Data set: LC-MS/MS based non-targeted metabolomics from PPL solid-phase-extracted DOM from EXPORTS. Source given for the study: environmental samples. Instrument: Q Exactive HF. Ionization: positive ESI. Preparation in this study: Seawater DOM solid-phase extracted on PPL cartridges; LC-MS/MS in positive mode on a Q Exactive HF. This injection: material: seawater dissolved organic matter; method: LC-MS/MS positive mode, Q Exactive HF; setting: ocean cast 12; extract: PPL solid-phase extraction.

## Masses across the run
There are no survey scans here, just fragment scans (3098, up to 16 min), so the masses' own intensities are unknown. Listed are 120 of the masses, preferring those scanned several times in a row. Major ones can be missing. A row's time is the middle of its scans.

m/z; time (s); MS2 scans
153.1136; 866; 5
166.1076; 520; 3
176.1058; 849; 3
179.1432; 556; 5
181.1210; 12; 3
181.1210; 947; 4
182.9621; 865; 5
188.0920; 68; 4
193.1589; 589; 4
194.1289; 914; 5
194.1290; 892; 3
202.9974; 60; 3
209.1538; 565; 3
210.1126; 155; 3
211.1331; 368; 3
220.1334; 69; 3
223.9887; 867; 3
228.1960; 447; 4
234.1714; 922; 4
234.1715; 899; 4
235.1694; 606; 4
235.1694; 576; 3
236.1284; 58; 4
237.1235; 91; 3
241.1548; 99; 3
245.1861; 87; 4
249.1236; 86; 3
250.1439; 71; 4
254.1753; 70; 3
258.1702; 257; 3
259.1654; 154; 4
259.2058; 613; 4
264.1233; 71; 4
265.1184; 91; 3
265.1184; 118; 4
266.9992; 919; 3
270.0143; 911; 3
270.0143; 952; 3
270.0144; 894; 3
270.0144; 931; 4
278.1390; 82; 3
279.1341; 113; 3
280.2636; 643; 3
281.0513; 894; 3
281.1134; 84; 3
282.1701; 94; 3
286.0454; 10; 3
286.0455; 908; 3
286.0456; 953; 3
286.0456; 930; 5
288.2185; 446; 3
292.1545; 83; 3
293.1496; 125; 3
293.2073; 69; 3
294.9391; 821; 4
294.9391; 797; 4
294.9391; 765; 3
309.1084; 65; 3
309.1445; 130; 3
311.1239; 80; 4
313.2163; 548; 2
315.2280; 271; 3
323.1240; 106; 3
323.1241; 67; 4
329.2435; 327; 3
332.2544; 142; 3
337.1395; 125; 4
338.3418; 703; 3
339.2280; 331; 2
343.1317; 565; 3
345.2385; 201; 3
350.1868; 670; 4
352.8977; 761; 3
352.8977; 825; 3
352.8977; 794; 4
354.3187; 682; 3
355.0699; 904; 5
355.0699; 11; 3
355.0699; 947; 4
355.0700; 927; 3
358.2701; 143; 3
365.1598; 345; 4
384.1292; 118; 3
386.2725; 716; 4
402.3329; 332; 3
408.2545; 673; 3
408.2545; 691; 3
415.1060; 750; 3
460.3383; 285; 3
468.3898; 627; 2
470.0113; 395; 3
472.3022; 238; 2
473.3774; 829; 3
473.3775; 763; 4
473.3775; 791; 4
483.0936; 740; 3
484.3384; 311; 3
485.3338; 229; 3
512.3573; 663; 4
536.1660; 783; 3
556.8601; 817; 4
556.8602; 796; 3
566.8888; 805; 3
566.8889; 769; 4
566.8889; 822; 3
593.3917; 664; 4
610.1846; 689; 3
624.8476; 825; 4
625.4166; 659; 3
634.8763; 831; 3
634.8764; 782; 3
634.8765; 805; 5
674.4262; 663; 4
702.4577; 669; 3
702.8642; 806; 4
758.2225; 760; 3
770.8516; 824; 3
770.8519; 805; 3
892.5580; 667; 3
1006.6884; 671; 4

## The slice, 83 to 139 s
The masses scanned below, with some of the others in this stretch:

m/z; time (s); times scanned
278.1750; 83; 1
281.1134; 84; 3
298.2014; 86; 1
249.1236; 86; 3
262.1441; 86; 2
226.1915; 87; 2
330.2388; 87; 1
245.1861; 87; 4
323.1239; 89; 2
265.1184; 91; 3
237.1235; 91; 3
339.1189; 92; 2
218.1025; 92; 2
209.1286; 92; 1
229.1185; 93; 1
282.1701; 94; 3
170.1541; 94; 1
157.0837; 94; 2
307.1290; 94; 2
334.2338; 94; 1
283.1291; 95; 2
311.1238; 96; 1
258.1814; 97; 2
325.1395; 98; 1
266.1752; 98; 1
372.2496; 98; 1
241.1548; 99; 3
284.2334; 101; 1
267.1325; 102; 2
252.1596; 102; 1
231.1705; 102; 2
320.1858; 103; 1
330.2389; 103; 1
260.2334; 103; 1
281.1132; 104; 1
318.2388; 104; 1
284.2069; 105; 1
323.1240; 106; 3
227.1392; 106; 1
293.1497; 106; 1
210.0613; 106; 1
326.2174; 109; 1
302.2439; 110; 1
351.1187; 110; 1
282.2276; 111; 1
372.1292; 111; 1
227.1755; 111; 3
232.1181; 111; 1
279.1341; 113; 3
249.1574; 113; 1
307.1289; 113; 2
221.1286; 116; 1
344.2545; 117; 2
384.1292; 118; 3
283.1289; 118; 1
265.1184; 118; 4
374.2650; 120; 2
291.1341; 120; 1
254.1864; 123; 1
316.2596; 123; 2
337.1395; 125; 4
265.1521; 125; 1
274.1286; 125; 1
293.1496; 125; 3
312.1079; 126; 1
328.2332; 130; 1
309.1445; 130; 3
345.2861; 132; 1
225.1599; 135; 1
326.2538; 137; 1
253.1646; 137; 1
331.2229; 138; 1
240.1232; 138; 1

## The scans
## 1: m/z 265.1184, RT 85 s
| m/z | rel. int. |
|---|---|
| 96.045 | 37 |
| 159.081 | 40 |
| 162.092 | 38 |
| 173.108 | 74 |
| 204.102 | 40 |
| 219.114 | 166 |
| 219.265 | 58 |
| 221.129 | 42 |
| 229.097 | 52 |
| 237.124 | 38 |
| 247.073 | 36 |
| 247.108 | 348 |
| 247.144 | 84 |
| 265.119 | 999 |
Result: Composition C13H17N2O4+; not identified further.
Peak assignments:
96.045: C5H6NO+ (loss of C8H11NO3)
159.081: C11H11O+ (loss of C2H6N2O3)
162.092: C10H12NO+ (loss of C3H5NO3)
173.108: C11H13N2+ (loss of C2H4O4)
219.114: C12H15N2O2+ (loss of CH2O2)
221.129: C12H17N2O2+ (loss of CO2)
237.124: C12H17N2O3+ (loss of CO)
247.108: C13H15N2O3+ (loss of H2O)
265.119: precursor

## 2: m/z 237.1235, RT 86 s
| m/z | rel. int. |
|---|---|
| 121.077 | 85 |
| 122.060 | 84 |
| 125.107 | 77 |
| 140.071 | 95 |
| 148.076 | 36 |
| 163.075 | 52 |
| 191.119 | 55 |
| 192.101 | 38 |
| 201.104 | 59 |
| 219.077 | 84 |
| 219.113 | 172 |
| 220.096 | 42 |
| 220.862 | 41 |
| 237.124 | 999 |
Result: Composition C12H17N2O3+; not identified further.
Peak assignments:
121.077: C7H9N2+ (loss of C5H8O3)
122.060: C7H8NO+ (loss of C5H9NO2)
125.107: C7H13N2+ (loss of C5H4O3)
140.071: C7H10NO2+ (loss of C5H7NO)
148.076: C9H10NO+ (loss of C3H7NO2)
163.075: C10H11O2+ (loss of C2H6N2O)
191.119: C11H15N2O+ (loss of CH2O2)
219.113: C12H15N2O2+ (loss of H2O)
237.124: precursor

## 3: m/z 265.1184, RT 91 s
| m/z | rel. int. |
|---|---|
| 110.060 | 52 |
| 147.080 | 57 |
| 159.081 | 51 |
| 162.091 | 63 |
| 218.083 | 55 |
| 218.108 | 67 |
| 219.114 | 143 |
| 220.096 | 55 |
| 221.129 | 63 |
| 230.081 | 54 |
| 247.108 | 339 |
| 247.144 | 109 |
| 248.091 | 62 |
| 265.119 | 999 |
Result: Composition C13H17N2O4+; not identified further.
Peak assignments:
110.060: C6H8NO+ (loss of C7H9NO3)
147.080: C10H11O+ (loss of C3H6N2O3)
159.081: C11H11O+ (loss of C2H6N2O3)
162.091: C10H12NO+ (loss of C3H5NO3)
219.114: C12H15N2O2+ (loss of CH2O2)
221.129: C12H17N2O2+ (loss of CO2)
230.081: C13H12NO3+ (loss of H2O + NH3)
247.108: C13H15N2O3+ (loss of H2O)
265.119: precursor

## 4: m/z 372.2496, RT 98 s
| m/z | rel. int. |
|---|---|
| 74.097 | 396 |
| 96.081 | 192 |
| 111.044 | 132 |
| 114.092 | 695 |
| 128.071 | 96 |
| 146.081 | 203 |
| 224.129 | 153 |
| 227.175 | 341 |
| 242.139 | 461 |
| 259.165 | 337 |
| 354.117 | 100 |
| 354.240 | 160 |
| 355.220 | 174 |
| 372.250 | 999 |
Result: Ion C18H34N3O5+, likely [M+H]+ of C18H33N3O5; structure open.
Peak assignments:
74.097: C4H12N+
96.081: C6H10N+
111.044: C6H7O2+
114.092: C6H12NO+
128.071: C6H10NO2+
146.081: C6H12NO3+
224.129: C12H18NO3+ (loss of C6H16N2O2)
227.175: C12H23N2O2+ (loss of C6H11NO3)
354.240: C18H32N3O4+ (loss of H2O)
372.250: precursor

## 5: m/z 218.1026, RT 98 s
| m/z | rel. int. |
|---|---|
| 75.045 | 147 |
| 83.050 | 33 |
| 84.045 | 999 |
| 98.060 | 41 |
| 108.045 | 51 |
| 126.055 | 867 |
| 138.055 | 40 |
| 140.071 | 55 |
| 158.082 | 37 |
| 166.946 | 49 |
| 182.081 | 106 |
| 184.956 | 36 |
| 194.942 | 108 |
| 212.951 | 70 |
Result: Composition C9H16NO5+; not identified further.
Structure candidates for C9H17NO6 [M+H-H2O]+, most likely first:
COCC1OC(O)C(NC(C)=O)C(O)C1O: 0.16
COC1C(CO)OC(O)C(NC(C)=O)C1O: 0.05
COC1C(O)C(CO)OC(O)C1NC(C)=O: 0.03
something else: 0.76
Peak assignments:
75.045: C3H7O2+ (loss of C6H9NO3)
84.045: C4H6NO+ (loss of C5H10O4)
98.060: C5H8NO+ (loss of C4H8O4)
108.045: C6H6NO+
126.055: C6H8NO2+ (loss of C3H8O3)
138.055: C7H8NO2+
140.071: C7H10NO2+ (loss of C2H6O3)
182.081: C9H12NO3+ (loss of 2 H2O)

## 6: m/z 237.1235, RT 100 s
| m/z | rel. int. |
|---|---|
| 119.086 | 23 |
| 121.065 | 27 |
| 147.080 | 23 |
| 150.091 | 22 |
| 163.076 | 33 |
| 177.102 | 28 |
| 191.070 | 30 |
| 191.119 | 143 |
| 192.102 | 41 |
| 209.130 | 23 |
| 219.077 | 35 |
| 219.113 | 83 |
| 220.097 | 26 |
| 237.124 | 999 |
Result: Composition C12H17N2O3+; not identified further.
Peak assignments:
119.086: C9H11+ (loss of C3H6N2O3)
121.065: C8H9O+ (loss of C4H8N2O2)
147.080: C10H11O+ (loss of C2H6N2O2)
150.091: C9H12NO+ (loss of C3H5NO2)
163.076: C10H11O2+ (loss of C2H6N2O)
177.102: C10H13N2O+ (loss of C2H4O2)
191.119: C11H15N2O+ (loss of CH2O2)
192.102: C11H14NO2+ (loss of CH3NO)
209.130: C11H17N2O2+ (loss of CO)
219.113: C12H15N2O2+ (loss of H2O)
220.097: C12H14NO3+ (loss of NH3)
237.124: precursor

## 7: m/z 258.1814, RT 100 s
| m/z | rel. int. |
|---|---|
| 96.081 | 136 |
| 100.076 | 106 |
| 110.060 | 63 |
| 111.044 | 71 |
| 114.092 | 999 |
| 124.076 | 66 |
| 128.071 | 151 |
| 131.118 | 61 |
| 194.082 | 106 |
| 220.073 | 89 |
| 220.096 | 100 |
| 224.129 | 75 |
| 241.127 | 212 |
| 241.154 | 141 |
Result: Composition C12H24N3O3+; not identified further.
Peak assignments:
96.081: C6H10N+ (loss of C6H14N2O3)
100.076: C5H10NO+ (loss of C7H14N2O2)
110.060: C6H8NO+ (loss of C6H16N2O2)
111.044: C6H7O2+ (loss of C6H17N3O)
114.092: C6H12NO+ (loss of C6H12N2O2)
124.076: C7H10NO+ (loss of C5H14N2O2)
128.071: C6H10NO2+ (loss of C6H14N2O)
131.118: C6H15N2O+ (loss of C6H9NO2)

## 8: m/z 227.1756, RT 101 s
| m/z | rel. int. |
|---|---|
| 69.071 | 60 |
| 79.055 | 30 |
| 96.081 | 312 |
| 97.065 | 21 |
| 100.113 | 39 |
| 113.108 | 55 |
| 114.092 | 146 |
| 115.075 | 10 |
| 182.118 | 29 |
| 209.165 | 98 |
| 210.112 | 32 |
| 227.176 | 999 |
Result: Composition C12H23N2O2+; not identified further.
Peak assignments:
69.071: C5H9+ (loss of C7H14N2O2)
79.055: C6H7+ (loss of C6H16N2O2)
96.081: C6H10N+ (loss of C6H13NO2)
97.065: C6H9O+ (loss of C6H14N2O)
100.113: C6H14N+ (loss of C6H9NO2)
113.108: C6H13N2+ (loss of C6H10O2)
114.092: C6H12NO+ (loss of C6H11NO)
182.118: C10H16NO2+ (loss of C2H7N)
209.165: C12H21N2O+ (loss of H2O)
227.176: precursor

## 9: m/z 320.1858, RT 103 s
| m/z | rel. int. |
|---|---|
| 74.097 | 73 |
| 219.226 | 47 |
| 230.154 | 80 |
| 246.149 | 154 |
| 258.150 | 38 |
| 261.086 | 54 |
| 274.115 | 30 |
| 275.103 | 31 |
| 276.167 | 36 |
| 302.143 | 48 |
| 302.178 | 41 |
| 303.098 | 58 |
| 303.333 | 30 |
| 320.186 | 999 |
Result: Composition C18H26NO4+; not identified further. This scan alone may not settle the call.

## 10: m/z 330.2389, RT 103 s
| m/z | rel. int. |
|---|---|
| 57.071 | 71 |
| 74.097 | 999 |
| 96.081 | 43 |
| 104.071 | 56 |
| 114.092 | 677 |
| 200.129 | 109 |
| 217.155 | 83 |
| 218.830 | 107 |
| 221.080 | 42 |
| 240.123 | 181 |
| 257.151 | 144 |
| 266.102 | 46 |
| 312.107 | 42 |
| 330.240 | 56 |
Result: Composition C16H32N3O4+; not identified further. Class: Carboxylic acids and derivatives.
Peak assignments:
57.071: C4H9+
74.097: C4H12N+
96.081: C6H10N+
104.071: C4H10NO2+
114.092: C6H12NO+
200.129: C10H18NO3+ (loss of C6H14N2O)
217.155: C10H21N2O3+ (loss of C6H11NO)
257.151: C12H21N2O4+ (loss of C4H11N)
330.240: precursor

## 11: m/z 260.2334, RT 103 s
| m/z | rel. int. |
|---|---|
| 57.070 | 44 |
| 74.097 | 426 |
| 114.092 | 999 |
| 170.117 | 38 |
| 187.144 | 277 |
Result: By mass alone: 114.092 C6H12NO+, 74.097 C4H12N+. Formula candidates: C13H30N3O2+, score 0.49. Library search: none.

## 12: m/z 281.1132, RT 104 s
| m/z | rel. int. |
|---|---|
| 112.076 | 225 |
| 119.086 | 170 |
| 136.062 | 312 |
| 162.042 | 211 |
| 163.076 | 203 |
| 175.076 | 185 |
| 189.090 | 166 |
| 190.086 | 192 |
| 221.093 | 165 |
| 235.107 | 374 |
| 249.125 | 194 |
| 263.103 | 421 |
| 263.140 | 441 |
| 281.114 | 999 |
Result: Tentative composition C13H17N2O5+.
Peak assignments:
112.076: C6H10NO+ (loss of C7H7NO4)
119.086: C9H11+ (loss of C4H6N2O5)
163.076: C10H11O2+ (loss of C3H6N2O3)
175.076: C11H11O2+ (loss of C2H6N2O3)
190.086: C11H12NO2+ (loss of C2H5NO3)
221.093: C11H13N2O3+ (loss of C2H4O2)
263.103: C13H15N2O4+ (loss of H2O)
281.114: precursor

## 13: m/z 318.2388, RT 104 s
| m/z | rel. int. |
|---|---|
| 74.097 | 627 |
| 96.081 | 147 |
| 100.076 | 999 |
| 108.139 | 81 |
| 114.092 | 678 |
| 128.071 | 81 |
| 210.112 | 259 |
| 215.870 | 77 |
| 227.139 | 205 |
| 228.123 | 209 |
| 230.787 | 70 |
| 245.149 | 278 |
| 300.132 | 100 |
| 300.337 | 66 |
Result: Ion C15H32N3O4+, likely [M+NH4]+ of C15H28N2O4; structure open. This scan alone may not settle the call.
Peak assignments:
74.097: C4H12N+
96.081: C6H10N+
100.076: C5H10NO+
114.092: C6H12NO+
128.071: C6H10NO2+ (loss of C9H22N2O2)

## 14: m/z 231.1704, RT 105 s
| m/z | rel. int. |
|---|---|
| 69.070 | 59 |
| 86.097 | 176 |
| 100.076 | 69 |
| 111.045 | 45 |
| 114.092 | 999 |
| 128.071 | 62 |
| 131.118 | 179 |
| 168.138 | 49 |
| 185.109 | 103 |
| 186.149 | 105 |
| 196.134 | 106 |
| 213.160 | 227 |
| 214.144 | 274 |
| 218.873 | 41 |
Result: Composition C11H23N2O3+; not identified further.
Structure candidates for C11H22N2O3 [M+H]+, most likely first:
6-(5-hydroxypentanoylamino)hexanamide, NC(=O)CCCCCNC(=O)CCCCO: 0.18
something else: 0.82
Peak assignments:
69.070: C5H9+ (loss of C6H14N2O3)
86.097: C5H12N+ (loss of C6H11NO3)
100.076: C5H10NO+ (loss of C6H13NO2)
111.045: C6H7O2+
114.092: C6H12NO+ (loss of C5H11NO2)
128.071: C6H10NO2+ (loss of C5H13NO)
131.118: C6H15N2O+ (loss of C5H8O2)
168.138: C10H18NO+ (loss of CH5NO2)
186.149: C10H20NO2+ (loss of CH3NO)
196.134: C11H18NO2+ (loss of H2O + NH3)
213.160: C11H21N2O2+ (loss of H2O)
214.144: C11H20NO3+ (loss of NH3)

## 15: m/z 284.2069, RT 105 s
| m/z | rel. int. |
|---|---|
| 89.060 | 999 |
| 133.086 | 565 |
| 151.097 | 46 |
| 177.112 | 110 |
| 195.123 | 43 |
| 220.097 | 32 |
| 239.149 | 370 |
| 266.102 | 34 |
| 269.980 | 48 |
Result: Tentatively 3,6,9,12,15-Pentaoxaheptadecan-1-ol, CCOCCOCCOCCOCCOCCO (C12H26O6, [M+NH4]+). Class: Organooxygen compounds.
Structure candidates for C12H26O6 [M+NH4]+, most likely first:
3,6,9,12,15-Pentaoxaheptadecan-1-ol, CCOCCOCCOCCOCCOCCO: 0.53
something else: 0.47
Peak assignments:
89.060: C4H9O2+
133.086: C6H13O3+
151.097: C6H15O4+ (loss of C6H15NO2)
195.123: C8H19O5+ (loss of C4H11NO)
239.149: C10H23O6+ (loss of C2H7N)

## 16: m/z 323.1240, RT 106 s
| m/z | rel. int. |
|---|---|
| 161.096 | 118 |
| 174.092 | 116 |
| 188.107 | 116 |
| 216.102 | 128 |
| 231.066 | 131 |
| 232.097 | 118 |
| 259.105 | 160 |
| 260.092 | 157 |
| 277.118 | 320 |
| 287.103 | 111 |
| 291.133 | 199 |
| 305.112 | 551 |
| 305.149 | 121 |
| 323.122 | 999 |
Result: Neutral losses: 2 H2O to 287.103. By mass alone: 174.092 C11H12NO+. Formula: undetermined. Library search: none.

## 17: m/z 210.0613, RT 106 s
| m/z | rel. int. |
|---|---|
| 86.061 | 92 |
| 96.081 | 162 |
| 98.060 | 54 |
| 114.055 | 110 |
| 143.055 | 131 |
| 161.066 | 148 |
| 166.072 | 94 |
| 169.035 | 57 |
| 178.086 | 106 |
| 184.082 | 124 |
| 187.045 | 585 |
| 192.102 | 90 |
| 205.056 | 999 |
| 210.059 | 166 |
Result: Formula: undetermined. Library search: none.

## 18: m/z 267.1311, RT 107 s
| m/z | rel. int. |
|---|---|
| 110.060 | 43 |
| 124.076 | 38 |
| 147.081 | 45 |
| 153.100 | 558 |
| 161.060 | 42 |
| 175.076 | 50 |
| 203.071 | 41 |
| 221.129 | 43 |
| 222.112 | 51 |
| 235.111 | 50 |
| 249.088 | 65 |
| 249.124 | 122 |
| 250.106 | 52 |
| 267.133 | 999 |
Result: Tentative composition C11H20N2NaO4+.
Peak assignments:
110.060: C6H8NO+ (loss of C5H12NNaO3)
124.076: C7H10NO+ (loss of C4H10NNaO3)
147.081: C10H11O+
153.100: C6H14N2NaO+ (loss of C5H6O3)
161.060: C10H9O2+
175.076: C11H11O2+
250.106: C11H17NNaO4+ (loss of NH3)
267.133: precursor

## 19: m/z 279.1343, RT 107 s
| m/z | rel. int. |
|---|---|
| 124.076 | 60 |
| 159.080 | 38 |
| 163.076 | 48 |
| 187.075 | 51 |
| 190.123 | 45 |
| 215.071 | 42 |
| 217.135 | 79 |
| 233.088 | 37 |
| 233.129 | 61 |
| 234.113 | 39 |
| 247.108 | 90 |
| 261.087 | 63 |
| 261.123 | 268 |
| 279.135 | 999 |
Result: Tentative composition C14H19N2O4+.
Peak assignments:
124.076: C7H10NO+ (loss of C7H9NO3)
163.076: C10H11O2+ (loss of C4H8N2O2)
187.075: C12H11O2+ (loss of C2H8N2O2)
190.123: C12H16NO+ (loss of C2H3NO3)
215.071: C13H11O3+
217.135: C13H17N2O+ (loss of CH2O3)
233.129: C13H17N2O2+ (loss of CH2O2)
234.113: C13H16NO3+ (loss of CH3NO)
247.108: C13H15N2O3+ (loss of CH4O)
279.135: precursor

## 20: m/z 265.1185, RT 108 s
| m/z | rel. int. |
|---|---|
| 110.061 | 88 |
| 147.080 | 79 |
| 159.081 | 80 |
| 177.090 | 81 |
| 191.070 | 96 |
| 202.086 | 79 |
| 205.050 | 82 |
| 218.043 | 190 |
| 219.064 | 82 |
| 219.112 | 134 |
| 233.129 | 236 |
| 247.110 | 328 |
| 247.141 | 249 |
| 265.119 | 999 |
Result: Tentative composition C13H17N2O4+.
Peak assignments:
110.061: C6H8NO+ (loss of C7H9NO3)
147.080: C10H11O+ (loss of C3H6N2O3)
159.081: C11H11O+ (loss of C2H6N2O3)
191.070: C11H11O3+ (loss of C2H6N2O)
202.086: C12H12NO2+ (loss of CH5NO2)
205.050: C11H9O4+ (loss of C2H8N2)
247.110: C13H15N2O3+ (loss of H2O)
265.119: precursor

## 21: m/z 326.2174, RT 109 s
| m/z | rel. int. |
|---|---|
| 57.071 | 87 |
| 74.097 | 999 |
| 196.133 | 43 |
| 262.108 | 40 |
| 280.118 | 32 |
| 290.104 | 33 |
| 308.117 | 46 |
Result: By mass alone: 74.097 C4H12N+. Formula candidates: C14H32NO7+, score 0.45. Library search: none.

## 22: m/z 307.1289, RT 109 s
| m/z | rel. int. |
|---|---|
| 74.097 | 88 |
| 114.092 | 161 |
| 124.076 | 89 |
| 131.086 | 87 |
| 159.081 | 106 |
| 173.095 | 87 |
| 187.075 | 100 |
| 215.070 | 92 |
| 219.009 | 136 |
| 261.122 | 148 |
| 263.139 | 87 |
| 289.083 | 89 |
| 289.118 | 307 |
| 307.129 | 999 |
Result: Tentative composition C15H19N2O5+.
Structure candidates for C15H18N2O5 [M+H]+, most likely first:
COc1ccc(CCN2C(=O)NC(CCC(=O)O)C2=O)cc1: 0.29
something else: 0.71
Peak assignments:
74.097: C4H12N+
114.092: C6H12NO+ (loss of C9H7NO4)
124.076: C7H10NO+ (loss of C8H9NO4)
131.086: C10H11+ (loss of C5H8N2O5)
159.081: C11H11O+ (loss of C4H8N2O4)
187.075: C12H11O2+ (loss of C3H8N2O3)
263.139: C14H19N2O3+ (loss of CO2)
307.129: precursor

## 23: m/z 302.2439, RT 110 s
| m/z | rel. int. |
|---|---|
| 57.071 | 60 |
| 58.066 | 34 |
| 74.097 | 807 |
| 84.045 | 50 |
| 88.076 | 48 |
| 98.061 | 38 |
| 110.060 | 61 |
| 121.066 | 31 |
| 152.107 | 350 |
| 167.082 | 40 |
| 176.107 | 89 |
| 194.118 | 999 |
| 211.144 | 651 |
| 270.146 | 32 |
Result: Tentative composition C15H32N3O3+. This ion alone may not settle the call.

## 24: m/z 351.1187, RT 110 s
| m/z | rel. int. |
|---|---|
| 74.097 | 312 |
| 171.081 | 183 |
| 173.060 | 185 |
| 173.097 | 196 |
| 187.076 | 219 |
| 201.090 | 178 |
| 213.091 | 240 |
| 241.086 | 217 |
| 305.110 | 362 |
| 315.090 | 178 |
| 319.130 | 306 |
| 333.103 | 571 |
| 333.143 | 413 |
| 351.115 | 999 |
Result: By mass alone: 74.097 C4H12N+. Formula: undetermined. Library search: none.

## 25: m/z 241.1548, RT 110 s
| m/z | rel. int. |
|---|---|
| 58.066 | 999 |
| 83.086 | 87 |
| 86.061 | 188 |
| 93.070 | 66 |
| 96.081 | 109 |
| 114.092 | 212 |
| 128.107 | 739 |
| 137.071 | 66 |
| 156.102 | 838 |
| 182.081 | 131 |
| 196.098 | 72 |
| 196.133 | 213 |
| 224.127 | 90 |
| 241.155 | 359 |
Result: Ion C12H21N2O3+, likely [M+H]+ of C12H20N2O3; structure open.
Peak assignments:
58.066: C3H8N+ (loss of C9H13NO3)
83.086: C6H11+ (loss of C6H10N2O3)
86.061: C4H8NO+ (loss of C8H13NO2)
93.070: C7H9+ (loss of C5H12N2O3)
96.081: C6H10N+ (loss of C6H11NO3)
114.092: C6H12NO+ (loss of C6H9NO2)
128.107: C7H14NO+ (loss of C5H7NO2)
137.071: C7H9N2O+ (loss of C5H12O2)
156.102: C8H14NO2+ (loss of C4H7NO)
182.081: C9H12NO3+ (loss of C3H9N)
196.098: C10H14NO3+ (loss of C2H7N)
196.133: C11H18NO2+ (loss of CH3NO)
241.155: precursor

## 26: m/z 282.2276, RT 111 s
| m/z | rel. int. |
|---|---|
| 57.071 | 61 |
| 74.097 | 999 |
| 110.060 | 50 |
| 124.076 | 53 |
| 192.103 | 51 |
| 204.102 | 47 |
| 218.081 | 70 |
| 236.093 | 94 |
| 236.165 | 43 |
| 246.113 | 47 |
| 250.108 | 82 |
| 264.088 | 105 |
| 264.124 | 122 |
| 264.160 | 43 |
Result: Tentative composition C13H32NO5+. This spectrum alone may not be enough to confirm it.
Peak assignments:
57.071: C4H9+

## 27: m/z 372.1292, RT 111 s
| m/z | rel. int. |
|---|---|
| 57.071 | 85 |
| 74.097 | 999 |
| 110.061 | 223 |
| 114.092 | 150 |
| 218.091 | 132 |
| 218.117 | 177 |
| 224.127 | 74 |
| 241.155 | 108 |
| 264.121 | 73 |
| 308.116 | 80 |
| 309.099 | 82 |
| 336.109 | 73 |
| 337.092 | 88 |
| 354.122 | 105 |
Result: Tentative composition C16H22NO9+. This scan alone may not settle the call.
Peak assignments:
57.071: C4H9+
74.097: C4H12N+
110.061: C6H8NO+
114.092: C6H12NO+
309.099: C15H17O7+ (loss of CH5NO2)
336.109: C16H18NO7+ (loss of 2 H2O)

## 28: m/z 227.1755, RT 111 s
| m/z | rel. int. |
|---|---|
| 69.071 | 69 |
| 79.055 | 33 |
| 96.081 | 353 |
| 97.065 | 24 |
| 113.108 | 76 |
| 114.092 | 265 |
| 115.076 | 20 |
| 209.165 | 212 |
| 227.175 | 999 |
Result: Composition C12H23N2O2+; not identified further.
Peak assignments:
69.071: C5H9+ (loss of C7H14N2O2)
79.055: C6H7+ (loss of C6H16N2O2)
96.081: C6H10N+ (loss of C6H13NO2)
97.065: C6H9O+ (loss of C6H14N2O)
113.108: C6H13N2+ (loss of C6H10O2)
114.092: C6H12NO+ (loss of C6H11NO)
115.076: C6H11O2+ (loss of C6H12N2)
209.165: C12H21N2O+ (loss of H2O)
227.175: precursor

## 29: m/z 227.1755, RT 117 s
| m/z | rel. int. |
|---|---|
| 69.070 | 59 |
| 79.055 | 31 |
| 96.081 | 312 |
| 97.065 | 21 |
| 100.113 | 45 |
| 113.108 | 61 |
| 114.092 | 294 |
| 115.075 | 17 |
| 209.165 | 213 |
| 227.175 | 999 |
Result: Composition C12H23N2O2+; not identified further.
Peak assignments:
69.070: C5H9+ (loss of C7H14N2O2)
79.055: C6H7+ (loss of C6H16N2O2)
96.081: C6H10N+ (loss of C6H13NO2)
97.065: C6H9O+ (loss of C6H14N2O)
100.113: C6H14N+ (loss of C6H9NO2)
113.108: C6H13N2+ (loss of C6H10O2)
114.092: C6H12NO+ (loss of C6H11NO)
115.075: C6H11O2+ (loss of C6H12N2)
209.165: C12H21N2O+ (loss of H2O)
227.175: precursor

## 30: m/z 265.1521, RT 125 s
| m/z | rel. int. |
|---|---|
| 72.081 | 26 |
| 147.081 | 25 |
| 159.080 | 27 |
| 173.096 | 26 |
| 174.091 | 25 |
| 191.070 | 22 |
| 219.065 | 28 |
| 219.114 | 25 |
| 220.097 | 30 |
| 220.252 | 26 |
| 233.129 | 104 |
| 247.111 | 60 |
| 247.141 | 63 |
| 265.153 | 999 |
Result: Neutral losses: H2O to 247.141. By mass alone: 72.081 C4H10N+. Formula: undetermined. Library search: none.

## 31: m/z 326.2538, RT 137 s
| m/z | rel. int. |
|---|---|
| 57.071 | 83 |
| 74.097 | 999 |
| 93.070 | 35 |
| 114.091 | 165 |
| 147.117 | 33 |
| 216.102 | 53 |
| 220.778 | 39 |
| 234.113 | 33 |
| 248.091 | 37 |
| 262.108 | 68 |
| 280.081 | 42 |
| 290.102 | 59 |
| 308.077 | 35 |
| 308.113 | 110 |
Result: Tentative composition C15H36NO6+. This spectrum alone may not be enough to confirm it.
Peak assignments:
57.071: C4H9+

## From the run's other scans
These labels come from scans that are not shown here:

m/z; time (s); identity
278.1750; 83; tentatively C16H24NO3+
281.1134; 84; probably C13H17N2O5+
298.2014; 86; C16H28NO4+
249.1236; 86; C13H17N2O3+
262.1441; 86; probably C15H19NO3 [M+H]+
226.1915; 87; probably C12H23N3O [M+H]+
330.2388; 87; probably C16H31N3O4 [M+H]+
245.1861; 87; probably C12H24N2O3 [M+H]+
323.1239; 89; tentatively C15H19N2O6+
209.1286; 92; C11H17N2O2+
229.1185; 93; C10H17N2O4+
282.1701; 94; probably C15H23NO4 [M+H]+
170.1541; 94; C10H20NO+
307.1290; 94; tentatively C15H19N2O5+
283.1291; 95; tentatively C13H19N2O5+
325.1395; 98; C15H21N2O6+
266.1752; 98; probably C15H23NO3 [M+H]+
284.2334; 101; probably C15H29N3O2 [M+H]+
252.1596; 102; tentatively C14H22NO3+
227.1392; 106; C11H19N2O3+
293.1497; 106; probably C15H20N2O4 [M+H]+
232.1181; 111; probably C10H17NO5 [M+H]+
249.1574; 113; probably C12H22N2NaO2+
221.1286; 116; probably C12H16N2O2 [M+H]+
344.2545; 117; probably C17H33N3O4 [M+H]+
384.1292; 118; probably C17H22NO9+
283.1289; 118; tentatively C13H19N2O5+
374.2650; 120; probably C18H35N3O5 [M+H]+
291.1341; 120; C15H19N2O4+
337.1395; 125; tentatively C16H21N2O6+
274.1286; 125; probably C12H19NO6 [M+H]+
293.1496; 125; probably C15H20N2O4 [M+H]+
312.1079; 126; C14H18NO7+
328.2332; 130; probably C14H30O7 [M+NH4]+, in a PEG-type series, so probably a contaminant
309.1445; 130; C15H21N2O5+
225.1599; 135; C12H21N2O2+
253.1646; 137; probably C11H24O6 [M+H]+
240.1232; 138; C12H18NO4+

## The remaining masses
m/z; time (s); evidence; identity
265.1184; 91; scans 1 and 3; C13H17N2O4+
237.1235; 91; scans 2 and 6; C12H17N2O3+
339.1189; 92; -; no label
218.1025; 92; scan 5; C9H16NO5+
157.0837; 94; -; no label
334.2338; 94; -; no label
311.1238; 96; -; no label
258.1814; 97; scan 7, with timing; probably [M+NH4]+ of the molecule that gives 241.1548 (C12H20N2O3)
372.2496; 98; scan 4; probably C18H33N3O5 [M+H]+
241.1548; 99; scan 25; probably C12H20N2O3 [M+H]+
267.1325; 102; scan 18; tentatively C11H20N2NaO4+
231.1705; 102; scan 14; C11H23N2O3+
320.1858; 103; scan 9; probably C18H26NO4+
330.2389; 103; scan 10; C16H32N3O4+
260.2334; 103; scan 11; no label
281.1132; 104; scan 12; tentatively C13H17N2O5+
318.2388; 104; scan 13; probably C15H28N2O4 [M+NH4]+
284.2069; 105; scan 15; tentatively 3,6,9,12,15-Pentaoxaheptadecan-1-ol, C12H26O6 [M+NH4]+, usually a lab contaminant
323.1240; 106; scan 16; no label
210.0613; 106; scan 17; no label
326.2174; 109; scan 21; no label
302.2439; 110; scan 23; tentatively C15H32N3O3+
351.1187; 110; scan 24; no label
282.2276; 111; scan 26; tentatively C13H32NO5+
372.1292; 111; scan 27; tentatively C16H22NO9+
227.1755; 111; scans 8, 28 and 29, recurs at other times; C12H23N2O2+ (perhaps background, or a peak's tail)
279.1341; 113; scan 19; tentatively C14H19N2O4+
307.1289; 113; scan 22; tentatively C15H19N2O5+
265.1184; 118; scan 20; tentatively C13H17N2O4+
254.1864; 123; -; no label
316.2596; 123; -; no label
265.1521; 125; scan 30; no label
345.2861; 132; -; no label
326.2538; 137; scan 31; tentatively C15H36NO6+
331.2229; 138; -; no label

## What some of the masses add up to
- At 99 s, 2 masses probably come from one molecule, C12H20N2O3: 241.1548 [M+H]+ and 258.1814 [M+NH4]+.